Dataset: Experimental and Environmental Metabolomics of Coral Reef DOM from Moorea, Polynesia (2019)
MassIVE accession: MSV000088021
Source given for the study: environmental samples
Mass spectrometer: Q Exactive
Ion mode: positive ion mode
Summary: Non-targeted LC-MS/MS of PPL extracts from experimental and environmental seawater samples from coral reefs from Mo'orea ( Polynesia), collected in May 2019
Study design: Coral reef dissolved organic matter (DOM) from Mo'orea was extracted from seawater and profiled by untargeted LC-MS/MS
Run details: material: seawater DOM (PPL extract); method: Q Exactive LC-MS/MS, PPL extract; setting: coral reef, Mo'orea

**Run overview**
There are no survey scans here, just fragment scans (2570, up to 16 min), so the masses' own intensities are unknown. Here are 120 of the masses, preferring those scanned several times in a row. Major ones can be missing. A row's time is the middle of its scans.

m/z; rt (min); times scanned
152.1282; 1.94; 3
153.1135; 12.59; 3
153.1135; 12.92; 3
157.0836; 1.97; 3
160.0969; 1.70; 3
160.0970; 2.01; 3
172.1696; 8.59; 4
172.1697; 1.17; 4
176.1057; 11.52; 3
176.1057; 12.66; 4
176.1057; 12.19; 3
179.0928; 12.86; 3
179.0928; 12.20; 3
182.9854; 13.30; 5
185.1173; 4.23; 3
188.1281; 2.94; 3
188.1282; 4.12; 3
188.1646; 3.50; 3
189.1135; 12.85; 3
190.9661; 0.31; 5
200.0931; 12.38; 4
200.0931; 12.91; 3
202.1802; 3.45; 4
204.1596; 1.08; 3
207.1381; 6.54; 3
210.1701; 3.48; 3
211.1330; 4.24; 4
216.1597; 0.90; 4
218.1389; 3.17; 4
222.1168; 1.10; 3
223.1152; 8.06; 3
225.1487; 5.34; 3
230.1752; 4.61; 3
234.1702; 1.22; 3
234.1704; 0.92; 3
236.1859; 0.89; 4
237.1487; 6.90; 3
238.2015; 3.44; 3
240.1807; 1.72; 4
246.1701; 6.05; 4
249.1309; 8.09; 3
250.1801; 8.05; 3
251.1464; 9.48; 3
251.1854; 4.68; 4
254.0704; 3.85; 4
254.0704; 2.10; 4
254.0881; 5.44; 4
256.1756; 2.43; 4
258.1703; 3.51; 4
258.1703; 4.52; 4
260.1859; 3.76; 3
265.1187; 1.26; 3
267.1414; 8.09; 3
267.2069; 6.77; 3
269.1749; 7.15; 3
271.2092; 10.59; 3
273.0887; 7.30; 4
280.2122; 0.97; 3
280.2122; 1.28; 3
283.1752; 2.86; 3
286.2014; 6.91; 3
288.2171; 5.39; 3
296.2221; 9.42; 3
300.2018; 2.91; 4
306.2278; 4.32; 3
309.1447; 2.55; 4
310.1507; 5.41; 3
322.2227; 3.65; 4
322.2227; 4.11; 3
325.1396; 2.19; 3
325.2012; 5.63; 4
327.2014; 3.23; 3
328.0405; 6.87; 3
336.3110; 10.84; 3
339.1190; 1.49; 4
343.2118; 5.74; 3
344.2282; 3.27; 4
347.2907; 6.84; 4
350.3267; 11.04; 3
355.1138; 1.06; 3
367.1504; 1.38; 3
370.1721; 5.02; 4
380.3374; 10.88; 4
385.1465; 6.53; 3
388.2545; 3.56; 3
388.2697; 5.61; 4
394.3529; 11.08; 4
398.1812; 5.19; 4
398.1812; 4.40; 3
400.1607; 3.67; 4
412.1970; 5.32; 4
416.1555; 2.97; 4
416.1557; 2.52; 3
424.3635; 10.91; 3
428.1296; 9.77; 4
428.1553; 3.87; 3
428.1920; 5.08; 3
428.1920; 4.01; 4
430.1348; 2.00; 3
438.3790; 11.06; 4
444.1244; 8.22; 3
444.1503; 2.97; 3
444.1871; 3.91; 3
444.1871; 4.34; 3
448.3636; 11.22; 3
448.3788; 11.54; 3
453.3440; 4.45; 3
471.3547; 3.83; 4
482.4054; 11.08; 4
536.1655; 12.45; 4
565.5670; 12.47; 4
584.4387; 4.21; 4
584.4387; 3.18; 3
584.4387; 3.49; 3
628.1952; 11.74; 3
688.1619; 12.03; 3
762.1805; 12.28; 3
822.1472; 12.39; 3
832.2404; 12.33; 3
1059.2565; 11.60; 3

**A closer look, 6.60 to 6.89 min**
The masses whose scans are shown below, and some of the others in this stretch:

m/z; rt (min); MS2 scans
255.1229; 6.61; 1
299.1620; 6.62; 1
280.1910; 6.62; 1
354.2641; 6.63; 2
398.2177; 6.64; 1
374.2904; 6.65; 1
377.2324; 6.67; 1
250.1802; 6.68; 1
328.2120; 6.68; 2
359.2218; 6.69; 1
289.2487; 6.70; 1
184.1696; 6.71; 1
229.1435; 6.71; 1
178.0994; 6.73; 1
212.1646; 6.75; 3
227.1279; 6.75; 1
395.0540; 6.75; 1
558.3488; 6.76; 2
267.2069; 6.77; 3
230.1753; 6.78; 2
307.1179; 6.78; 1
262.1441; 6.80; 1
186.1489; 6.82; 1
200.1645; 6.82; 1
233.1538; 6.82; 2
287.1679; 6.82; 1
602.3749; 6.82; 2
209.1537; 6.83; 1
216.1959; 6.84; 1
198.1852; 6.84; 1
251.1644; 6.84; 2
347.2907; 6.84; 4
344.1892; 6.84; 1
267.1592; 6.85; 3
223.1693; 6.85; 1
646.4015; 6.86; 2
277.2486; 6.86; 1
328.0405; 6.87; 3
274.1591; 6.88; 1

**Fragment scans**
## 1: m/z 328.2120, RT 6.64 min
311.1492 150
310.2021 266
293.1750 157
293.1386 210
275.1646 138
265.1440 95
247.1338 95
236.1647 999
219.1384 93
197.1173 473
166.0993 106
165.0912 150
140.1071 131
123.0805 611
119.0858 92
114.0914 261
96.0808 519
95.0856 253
Composition C17H30NO5+; not identified further.
Annotated peaks: 310.2021: C17H28NO4+ loss of H2O; 293.1750: C17H25O4+ loss of H2O + NH3; 275.1646: C17H23O3+ loss of 2 H2O + NH3; 265.1440: C15H21O4+; 247.1338: C15H19O3+; 236.1647: C14H22NO2+ loss of C3H8O3; 219.1384: C14H19O2+; 197.1173: C11H17O3+; 166.0993: C10H14O2+•; 165.0912: C10H13O2+; 140.1071: C8H14NO+; 123.0805: C8H11O+; 119.0858: C9H11+; 114.0914: C6H12NO+; 96.0808: C6H10N+; 95.0856: C7H11+

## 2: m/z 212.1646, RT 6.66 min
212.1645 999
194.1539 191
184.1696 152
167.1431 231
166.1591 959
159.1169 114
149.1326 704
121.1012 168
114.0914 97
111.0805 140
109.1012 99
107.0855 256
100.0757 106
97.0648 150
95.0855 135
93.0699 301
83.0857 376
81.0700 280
Composition C12H22NO2+; not identified further.
Annotated peaks: 212.1645: C12H22NO2+ (precursor); 194.1539: C12H20NO+ loss of H2O; 184.1696: C11H22NO+ loss of CO; 167.1431: C11H19O+ loss of CH3NO; 166.1591: C11H20N+ loss of CH2O2; 159.1169: C12H15+ loss of 2 H2O + NH3; 149.1326: C11H17+ loss of CH5NO2; 121.1012: C9H13+ loss of C3H9NO2; 114.0914: C6H12NO+ loss of C6H10O; 111.0805: C7H11O+; 109.1012: C8H13+; 107.0855: C8H11+; 100.0757: C5H10NO+; 97.0648: C6H9O+; 95.0855: C7H11+; 93.0699: C7H9+; 83.0857: C6H11+; 81.0700: C6H9+

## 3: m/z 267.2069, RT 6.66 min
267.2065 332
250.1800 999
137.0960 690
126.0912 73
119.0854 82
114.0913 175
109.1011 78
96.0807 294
Composition C15H27N2O2+; not identified further.
Annotated peaks: 267.2065: C15H27N2O2+ (precursor); 250.1800: C15H24NO2+ loss of NH3; 137.0960: C9H13O+; 126.0912: C7H12NO+; 119.0854: C9H11+; 114.0913: C6H12NO+; 109.1011: C8H13+; 96.0807: C6H10N+

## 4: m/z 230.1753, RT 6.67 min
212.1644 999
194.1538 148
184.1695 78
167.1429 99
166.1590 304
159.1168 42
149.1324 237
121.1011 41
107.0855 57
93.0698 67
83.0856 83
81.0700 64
Ion C12H24NO3+, likely [M+H]+ of C12H23NO3; structure open.
Candidates for C12H23NO3 [M+H]+, with the chance of each: 12-amino-12-oxododecanoic acid, NC(=O)CCCCCCCCCCC(=O)O (in silico): 21%; something else: 79%
Annotated peaks: 212.1644: C12H22NO2+ loss of H2O; 194.1538: C12H20NO+ loss of 2 H2O; 184.1695: C11H22NO+ loss of CH2O2; 167.1429: C11H19O+ loss of CH5NO2; 166.1590: C11H20N+ loss of CH2O2 + H2O; 159.1168: C12H15+; 149.1324: C11H17+; 121.1011: C9H13+; 107.0855: C8H11+; 93.0698: C7H9+; 83.0856: C6H11+; 81.0700: C6H9+

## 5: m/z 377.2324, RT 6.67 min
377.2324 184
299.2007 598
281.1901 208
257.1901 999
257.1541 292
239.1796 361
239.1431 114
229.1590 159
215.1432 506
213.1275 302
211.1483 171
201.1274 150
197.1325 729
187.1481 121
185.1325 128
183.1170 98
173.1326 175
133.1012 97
Composition C22H33O5+; not identified further.
Annotated peaks: 377.2324: C22H33O5+ (precursor); 299.2007: C20H27O2+ loss of C2H6O3; 281.1901: C20H25O+; 257.1901: C18H25O+; 257.1541: C17H21O2+; 239.1796: C18H23+; 229.1590: C16H21O+; 215.1432: C15H19O+; 213.1275: C15H17O+; 211.1483: C16H19+; 201.1274: C14H17O+; 197.1325: C15H17+; 187.1481: C14H19+; 185.1325: C14H17+; 183.1170: C14H15+; 173.1326: C13H17+; 133.1012: C10H13+

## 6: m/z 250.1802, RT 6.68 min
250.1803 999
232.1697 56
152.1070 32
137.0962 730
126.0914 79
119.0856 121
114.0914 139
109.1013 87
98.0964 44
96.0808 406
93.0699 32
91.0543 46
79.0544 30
Composition C15H24NO2+; not identified further.
Annotated peaks: 250.1803: C15H24NO2+ (precursor); 232.1697: C15H22NO+ loss of H2O; 152.1070: C9H14NO+ loss of C6H10O; 137.0962: C9H13O+; 126.0914: C7H12NO+; 119.0856: C9H11+; 114.0914: C6H12NO+; 109.1013: C8H13+; 98.0964: C6H12N+; 96.0808: C6H10N+; 93.0699: C7H9+; 91.0543: C7H7+; 79.0544: C6H7+

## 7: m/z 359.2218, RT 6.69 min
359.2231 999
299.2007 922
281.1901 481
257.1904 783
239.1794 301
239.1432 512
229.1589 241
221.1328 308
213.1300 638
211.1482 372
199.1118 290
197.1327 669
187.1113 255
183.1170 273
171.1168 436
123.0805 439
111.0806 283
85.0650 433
Composition C22H31O4+; not identified further.
Annotated peaks: 359.2231: C22H31O4+ (precursor); 299.2007: C20H27O2+ loss of C2H4O2; 281.1901: C20H25O+ loss of C2H6O3; 257.1904: C18H25O+; 239.1794: C18H23+; 239.1432: C17H19O+; 229.1589: C16H21O+; 211.1482: C16H19+; 199.1118: C14H15O+; 197.1327: C15H17+; 187.1113: C13H15O+; 183.1170: C14H15+; 171.1168: C13H15+; 123.0805: C8H11O+; 111.0806: C7H11O+; 85.0650: C5H9O+

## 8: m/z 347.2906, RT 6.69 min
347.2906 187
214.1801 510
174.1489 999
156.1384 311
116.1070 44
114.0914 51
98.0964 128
Composition C18H39N2O4+; not identified further.
Annotated peaks: 347.2906: C18H39N2O4+ (precursor); 214.1801: C12H24NO2+; 174.1489: C9H20NO2+; 156.1384: C9H18NO+; 116.1070: C6H14NO+; 114.0914: C6H12NO+; 98.0964: C6H12N+

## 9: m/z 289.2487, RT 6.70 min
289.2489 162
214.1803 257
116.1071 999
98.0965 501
Ion C15H33N2O3+, likely [M+H]+ of C15H32N2O3; structure open.
Annotated peaks: 289.2489: C15H33N2O3+ (precursor); 214.1803: C12H24NO2+ loss of C3H9NO; 116.1071: C6H14NO+; 98.0965: C6H12N+

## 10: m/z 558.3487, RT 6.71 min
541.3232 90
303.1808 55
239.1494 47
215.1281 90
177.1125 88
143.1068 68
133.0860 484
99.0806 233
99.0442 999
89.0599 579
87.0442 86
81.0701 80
Ion C25H52NO12+, likely [M+NH4]+ of C25H48O12; structure open.
Annotated peaks: 541.3232: C25H49O12+ loss of NH3; 303.1808: C15H27O6+; 239.1494: C10H23O6+; 215.1281: C11H19O4+; 177.1125: C8H17O4+; 143.1068: C8H15O2+; 133.0860: C6H13O3+; 99.0806: C6H11O+; 99.0442: C5H7O2+; 89.0599: C4H9O2+; 87.0442: C4H7O2+; 81.0701: C6H9+

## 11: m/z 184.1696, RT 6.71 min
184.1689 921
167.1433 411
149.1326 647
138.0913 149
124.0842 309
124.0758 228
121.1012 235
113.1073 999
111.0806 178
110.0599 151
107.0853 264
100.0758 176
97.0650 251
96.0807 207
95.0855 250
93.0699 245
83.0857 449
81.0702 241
Composition C11H22NO+; not identified further.
Candidates for C11H23NO2 [M+H-H2O]+, with the chance of each: 3-hydroxyundecanamide, CCCCCCCCC(O)CC(N)=O: 5%; something else: 95%
Annotated peaks: 184.1689: C11H22NO+ (precursor); 167.1433: C11H19O+ loss of NH3; 149.1326: C11H17+ loss of H2O + NH3; 121.1012: C9H13+; 111.0806: C7H11O+ loss of C4H11N; 107.0853: C8H11+; 100.0758: C5H10NO+ loss of C6H12; 97.0650: C6H9O+ loss of C5H13N; 96.0807: C6H10N+ loss of C5H12O; 95.0855: C7H11+ loss of C4H11NO; 93.0699: C7H9+; 83.0857: C6H11+; 81.0702: C6H9+

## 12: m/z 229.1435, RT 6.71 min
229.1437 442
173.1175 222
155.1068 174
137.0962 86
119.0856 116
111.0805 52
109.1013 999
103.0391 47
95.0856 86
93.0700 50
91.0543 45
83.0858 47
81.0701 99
Ion C12H21O4+, likely [M+H]+ of C12H20O4; structure open.
Annotated peaks: 229.1437: C12H21O4+ (precursor); 173.1175: C9H17O3+ loss of C3H4O; 155.1068: C9H15O2+ loss of C3H6O2; 137.0962: C9H13O+ loss of C3H8O3; 119.0856: C9H11+; 111.0805: C7H11O+; 109.1013: C8H13+; 103.0391: C4H7O3+; 95.0856: C7H11+; 93.0700: C7H9+; 91.0543: C7H7+; 83.0858: C6H11+; 81.0701: C6H9+

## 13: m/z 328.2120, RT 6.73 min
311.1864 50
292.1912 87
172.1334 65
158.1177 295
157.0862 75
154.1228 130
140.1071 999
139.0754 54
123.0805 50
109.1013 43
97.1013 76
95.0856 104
Composition C17H30NO5+; not identified further.
Annotated peaks: 311.1864: C17H27O5+ loss of NH3; 292.1912: C17H26NO3+ loss of 2 H2O; 172.1334: C9H18NO2+; 158.1177: C8H16NO2+; 157.0862: C8H13O3+; 154.1228: C9H16NO+; 140.1071: C8H14NO+; 139.0754: C8H11O2+; 123.0805: C8H11O+; 109.1013: C8H13+; 97.1013: C7H13+; 95.0856: C7H11+

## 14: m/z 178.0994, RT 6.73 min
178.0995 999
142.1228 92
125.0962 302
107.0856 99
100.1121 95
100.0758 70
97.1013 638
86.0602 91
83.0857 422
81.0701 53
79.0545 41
[M+H]+ of C8H16ClNO; best candidate, uncertain: 8-chlorooctanamide, NC(=O)CCCCCCCCl.
Candidates for C8H16ClNO [M+H]+, with the chance of each: 8-chlorooctanamide, NC(=O)CCCCCCCCl: 64%; something else: 36%
Annotated peaks: 178.0995: C8H17ClNO+ (precursor); 142.1228: C8H16NO+ loss of HCl; 100.1121: C6H14N+ loss of C2H3ClO; 100.0758: C5H10NO+ loss of C3H7Cl; 97.1013: C7H13+ loss of CH4ClNO; 86.0602: C4H8NO+ loss of C4H9Cl; 83.0857: C6H11+ loss of C2H6ClNO; 81.0701: C6H9+; 79.0545: C6H7+

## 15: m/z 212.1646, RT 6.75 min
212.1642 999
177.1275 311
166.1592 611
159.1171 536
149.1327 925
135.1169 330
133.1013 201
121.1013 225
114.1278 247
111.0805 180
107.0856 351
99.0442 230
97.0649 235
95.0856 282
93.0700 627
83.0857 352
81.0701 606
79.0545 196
Elutes with scan 4, and the two masses fit one molecule, C12H23NO3, as [M+H]+ there and [M+H-H2O]+ here. The ion is then C12H22NO2+.
Annotated peaks: 212.1642: C12H22NO2+ (precursor); 177.1275: C12H17O+ loss of H2O + NH3; 166.1592: C11H20N+ loss of CH2O2; 159.1171: C12H15+ loss of 2 H2O + NH3; 149.1327: C11H17+ loss of CH5NO2; 135.1169: C10H15+ loss of C2H7NO2; 133.1013: C10H13+; 121.1013: C9H13+ loss of C3H9NO2; 114.1278: C7H16N+ loss of C5H6O2; 111.0805: C7H11O+; 107.0856: C8H11+; 99.0442: C5H7O2+; 97.0649: C6H9O+; 95.0856: C7H11+; 93.0700: C7H9+; 83.0857: C6H11+; 81.0701: C6H9+; 79.0545: C6H7+

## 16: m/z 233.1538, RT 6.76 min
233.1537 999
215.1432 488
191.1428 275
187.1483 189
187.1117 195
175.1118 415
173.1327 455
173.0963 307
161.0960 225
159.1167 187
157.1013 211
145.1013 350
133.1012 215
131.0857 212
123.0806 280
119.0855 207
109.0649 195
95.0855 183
Composition C15H21O2+; not identified further.
Annotated peaks: 233.1537: C15H21O2+ (precursor); 215.1432: C15H19O+ loss of H2O; 191.1428: C13H19O+ loss of C2H2O; 187.1483: C14H19+ loss of CH2O2; 187.1117: C13H15O+ loss of C2H6O; 175.1118: C12H15O+ loss of C3H6O; 173.1327: C13H17+ loss of C2H4O2; 173.0963: C12H13O+ loss of C3H8O; 161.0960: C11H13O+ loss of C4H8O; 159.1167: C12H15+ loss of C3H6O2; 157.1013: C12H13+ loss of C3H8O2; 145.1013: C11H13+ loss of C4H8O2; 133.1012: C10H13+; 131.0857: C10H11+; 123.0806: C8H11O+; 119.0855: C9H11+; 109.0649: C7H9O+; 95.0855: C7H11+

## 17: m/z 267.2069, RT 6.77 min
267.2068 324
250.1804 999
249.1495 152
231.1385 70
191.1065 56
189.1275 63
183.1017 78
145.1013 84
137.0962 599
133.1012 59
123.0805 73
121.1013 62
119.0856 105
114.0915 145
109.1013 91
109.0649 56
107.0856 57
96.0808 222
Composition C15H27N2O2+; not identified further.
Annotated peaks: 267.2068: C15H27N2O2+ (precursor); 250.1804: C15H24NO2+ loss of NH3; 189.1275: C13H17O+; 145.1013: C11H13+; 137.0962: C9H13O+; 133.1012: C10H13+; 123.0805: C8H11O+; 121.1013: C9H13+; 119.0856: C9H11+; 114.0915: C6H12NO+; 109.1013: C8H13+; 109.0649: C7H9O+; 107.0856: C8H11+; 96.0808: C6H10N+

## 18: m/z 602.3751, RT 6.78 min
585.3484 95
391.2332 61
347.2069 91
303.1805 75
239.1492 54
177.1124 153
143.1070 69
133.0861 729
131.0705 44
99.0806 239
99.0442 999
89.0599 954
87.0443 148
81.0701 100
Ion C27H56NO13+, likely [M+NH4]+ of C27H52O13; structure open.
Annotated peaks: 585.3484: C27H53O13+ loss of NH3; 303.1805: C15H27O6+; 239.1492: C10H23O6+; 177.1124: C8H17O4+; 143.1070: C8H15O2+; 133.0861: C6H13O3+; 131.0705: C6H11O3+; 99.0806: C6H11O+; 99.0442: C5H7O2+; 89.0599: C4H9O2+; 87.0443: C4H7O2+; 81.0701: C6H9+

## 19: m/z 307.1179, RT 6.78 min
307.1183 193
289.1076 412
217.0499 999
Composition C16H19O6+; not identified further.
Annotated peaks: 307.1183: C16H19O6+ (precursor); 289.1076: C16H17O5+ loss of H2O; 217.0499: C12H9O4+ loss of C4H10O2

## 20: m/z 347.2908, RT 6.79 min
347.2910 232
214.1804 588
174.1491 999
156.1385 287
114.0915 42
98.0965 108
Composition C18H39N2O4+; not identified further.
Annotated peaks: 347.2910: C18H39N2O4+ (precursor); 214.1804: C12H24NO2+; 174.1491: C9H20NO2+; 156.1385: C9H18NO+; 114.0915: C6H12NO+; 98.0965: C6H12N+

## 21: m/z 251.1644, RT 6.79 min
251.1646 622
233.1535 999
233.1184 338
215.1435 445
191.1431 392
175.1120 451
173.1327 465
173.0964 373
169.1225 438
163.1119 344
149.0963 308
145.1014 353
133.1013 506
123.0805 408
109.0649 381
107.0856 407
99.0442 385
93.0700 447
Composition C15H23O3+; not identified further.
Annotated peaks: 251.1646: C15H23O3+ (precursor); 233.1535: C15H21O2+ loss of H2O; 215.1435: C15H19O+ loss of 2 H2O; 191.1431: C13H19O+ loss of C2H4O2; 175.1120: C12H15O+ loss of C3H8O2; 173.1327: C13H17+ loss of C2H6O3; 173.0964: C12H13O+; 169.1225: C10H17O2+ loss of C5H6O; 163.1119: C11H15O+ loss of C4H8O2; 149.0963: C10H13O+; 145.1014: C11H13+; 133.1013: C10H13+; 123.0805: C8H11O+; 109.0649: C7H9O+; 107.0856: C8H11+; 99.0442: C5H7O2+; 93.0700: C7H9+

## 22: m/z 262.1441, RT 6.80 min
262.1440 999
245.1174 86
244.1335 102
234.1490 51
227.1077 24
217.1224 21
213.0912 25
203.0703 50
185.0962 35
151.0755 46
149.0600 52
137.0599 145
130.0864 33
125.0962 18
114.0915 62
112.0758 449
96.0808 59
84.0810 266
Composition C15H20NO3+; not identified further.
Annotated peaks: 262.1440: C15H20NO3+ (precursor); 245.1174: C15H17O3+ loss of NH3; 244.1335: C15H18NO2+ loss of H2O; 234.1490: C14H20NO2+ loss of CO; 227.1077: C15H15O2+ loss of H2O + NH3; 217.1224: C14H17O2+ loss of CH3NO; 213.0912: C14H13O2+; 203.0703: C12H11O3+ loss of C3H9N; 185.0962: C13H13O+ loss of C2H7NO2; 151.0755: C9H11O2+; 149.0600: C9H9O2+; 137.0599: C8H9O2+; 130.0864: C6H12NO2+; 125.0962: C8H13O+; 114.0915: C6H12NO+; 112.0758: C6H10NO+; 96.0808: C6H10N+; 84.0810: C5H10N+

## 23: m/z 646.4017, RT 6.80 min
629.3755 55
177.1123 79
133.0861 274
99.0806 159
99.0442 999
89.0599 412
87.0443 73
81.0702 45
Ion C29H60NO14+, likely [M+NH4]+ of C29H56O14; structure open.
Candidates for C29H56O14 [M+NH4]+, with the chance of each: C#CCOCCOCCOCCOCCOCCOCCOCCOCCOCCOCCOCCOCCOCCO: 21%; something else: 79%
Annotated peaks: 629.3755: C29H57O14+ loss of NH3; 177.1123: C8H17O4+; 133.0861: C6H13O3+; 99.0806: C6H11O+; 99.0442: C5H7O2+; 89.0599: C4H9O2+; 87.0443: C4H7O2+; 81.0702: C6H9+

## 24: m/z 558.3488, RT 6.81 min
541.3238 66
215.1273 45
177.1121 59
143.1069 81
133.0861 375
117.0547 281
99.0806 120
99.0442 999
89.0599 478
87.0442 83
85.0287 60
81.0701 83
Ion C25H52NO12+, likely [M+NH4]+ of C25H48O12; structure open.
Annotated peaks: 541.3238: C25H49O12+ loss of NH3; 215.1273: C11H19O4+; 177.1121: C8H17O4+; 143.1069: C8H15O2+; 133.0861: C6H13O3+; 117.0547: C5H9O3+; 99.0806: C6H11O+; 99.0442: C5H7O2+; 89.0599: C4H9O2+; 87.0442: C4H7O2+; 85.0287: C4H5O2+; 81.0701: C6H9+

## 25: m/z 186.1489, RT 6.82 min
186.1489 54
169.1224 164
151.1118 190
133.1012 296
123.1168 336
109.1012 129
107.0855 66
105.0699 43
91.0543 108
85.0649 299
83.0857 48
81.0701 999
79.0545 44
Composition C10H20NO2+; not identified further.
Annotated peaks: 186.1489: C10H20NO2+ (precursor); 169.1224: C10H17O2+ loss of NH3; 151.1118: C10H15O+ loss of H2O + NH3; 133.1012: C10H13+ loss of 2 H2O + NH3; 123.1168: C9H15+ loss of CH5NO2; 109.1012: C8H13+ loss of C2H7NO2; 107.0855: C8H11+; 105.0699: C8H9+; 91.0543: C7H7+; 85.0649: C5H9O+; 83.0857: C6H11+; 81.0701: C6H9+; 79.0545: C6H7+

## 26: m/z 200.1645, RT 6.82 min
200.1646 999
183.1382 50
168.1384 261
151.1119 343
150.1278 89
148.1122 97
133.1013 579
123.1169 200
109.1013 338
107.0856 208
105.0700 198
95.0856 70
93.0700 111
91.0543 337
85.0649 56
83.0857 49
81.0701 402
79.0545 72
Composition C11H22NO2+; not identified further.
Annotated peaks: 200.1646: C11H22NO2+ (precursor); 183.1382: C11H19O2+ loss of NH3; 168.1384: C10H18NO+ loss of CH4O; 151.1119: C10H15O+; 150.1278: C10H16N+; 148.1122: C10H14N+; 133.1013: C10H13+; 123.1169: C9H15+ loss of C2H7NO2; 109.1013: C8H13+ loss of C3H9NO2; 107.0856: C8H11+; 105.0700: C8H9+; 95.0856: C7H11+; 93.0700: C7H9+; 91.0543: C7H7+; 85.0649: C5H9O+; 83.0857: C6H11+; 81.0701: C6H9+; 79.0545: C6H7+

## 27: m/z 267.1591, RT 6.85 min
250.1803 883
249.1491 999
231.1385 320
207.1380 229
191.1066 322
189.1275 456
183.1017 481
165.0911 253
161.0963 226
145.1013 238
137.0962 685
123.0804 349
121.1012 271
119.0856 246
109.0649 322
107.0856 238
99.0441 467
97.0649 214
Composition C15H23O4+; not identified further.
Annotated peaks: 249.1491: C15H21O3+ loss of H2O; 231.1385: C15H19O2+ loss of 2 H2O; 207.1380: C13H19O2+ loss of C2H4O2; 191.1066: C12H15O2+ loss of C3H8O2; 189.1275: C13H17O+ loss of C2H6O3; 183.1017: C10H15O3+ loss of C5H8O; 165.0911: C10H13O2+; 161.0963: C11H13O+; 145.1013: C11H13+; 137.0962: C9H13O+; 123.0804: C8H11O+; 121.1012: C9H13+; 119.0856: C9H11+; 109.0649: C7H9O+; 107.0856: C8H11+; 99.0441: C5H7O2+; 97.0649: C6H9O+

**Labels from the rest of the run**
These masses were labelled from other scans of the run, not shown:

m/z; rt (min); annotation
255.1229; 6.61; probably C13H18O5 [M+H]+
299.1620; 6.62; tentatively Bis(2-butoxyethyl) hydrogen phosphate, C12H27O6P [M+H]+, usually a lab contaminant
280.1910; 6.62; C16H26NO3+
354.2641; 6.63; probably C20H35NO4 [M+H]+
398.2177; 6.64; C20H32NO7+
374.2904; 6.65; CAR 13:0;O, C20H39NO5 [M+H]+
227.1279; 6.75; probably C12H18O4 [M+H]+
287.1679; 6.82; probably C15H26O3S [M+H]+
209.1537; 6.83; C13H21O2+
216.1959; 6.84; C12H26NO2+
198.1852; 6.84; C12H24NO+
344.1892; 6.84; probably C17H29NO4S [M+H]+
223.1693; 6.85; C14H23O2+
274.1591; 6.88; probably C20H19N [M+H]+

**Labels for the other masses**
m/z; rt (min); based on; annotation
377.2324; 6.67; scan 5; C22H33O5+
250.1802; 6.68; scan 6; C15H24NO2+
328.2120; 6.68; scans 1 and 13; C17H30NO5+
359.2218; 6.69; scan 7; C22H31O4+
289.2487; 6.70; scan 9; probably C15H32N2O3 [M+H]+
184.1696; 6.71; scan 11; C11H22NO+
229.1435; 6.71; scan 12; probably C12H20O4 [M+H]+
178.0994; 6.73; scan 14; tentatively 8-chlorooctanamide, C8H16ClNO [M+H]+
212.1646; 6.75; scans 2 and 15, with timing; probably [M+H-H2O]+ of the molecule that gives 230.1753 (C12H23NO3)
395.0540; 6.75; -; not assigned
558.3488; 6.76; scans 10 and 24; probably C25H48O12 [M+NH4]+, in a PEG-type series, so probably a contaminant
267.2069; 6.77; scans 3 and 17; C15H27N2O2+
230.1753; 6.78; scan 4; probably C12H23NO3 [M+H]+
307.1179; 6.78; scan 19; C16H19O6+
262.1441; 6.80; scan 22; C15H20NO3+
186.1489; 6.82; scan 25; C10H20NO2+
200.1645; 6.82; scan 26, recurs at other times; C11H22NO2+ (perhaps background, or a peak's tail)
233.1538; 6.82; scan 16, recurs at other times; C15H21O2+ (perhaps background, or a peak's tail)
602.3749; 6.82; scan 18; probably C27H52O13 [M+NH4]+, in a PEG-type series, so probably a contaminant
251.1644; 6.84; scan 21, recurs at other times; C15H23O3+ (perhaps background, or a peak's tail)
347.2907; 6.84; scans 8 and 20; C18H39N2O4+
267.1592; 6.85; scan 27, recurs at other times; C15H23O4+ (perhaps background, or a peak's tail)
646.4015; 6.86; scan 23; probably C29H56O14 [M+NH4]+, in a PEG-type series, so probably a contaminant
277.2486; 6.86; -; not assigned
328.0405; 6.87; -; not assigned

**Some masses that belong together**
- At 6.78 min, 2 masses probably come from one molecule, C12H23NO3: 230.1753 [M+H]+ and 212.1646 [M+H-H2O]+.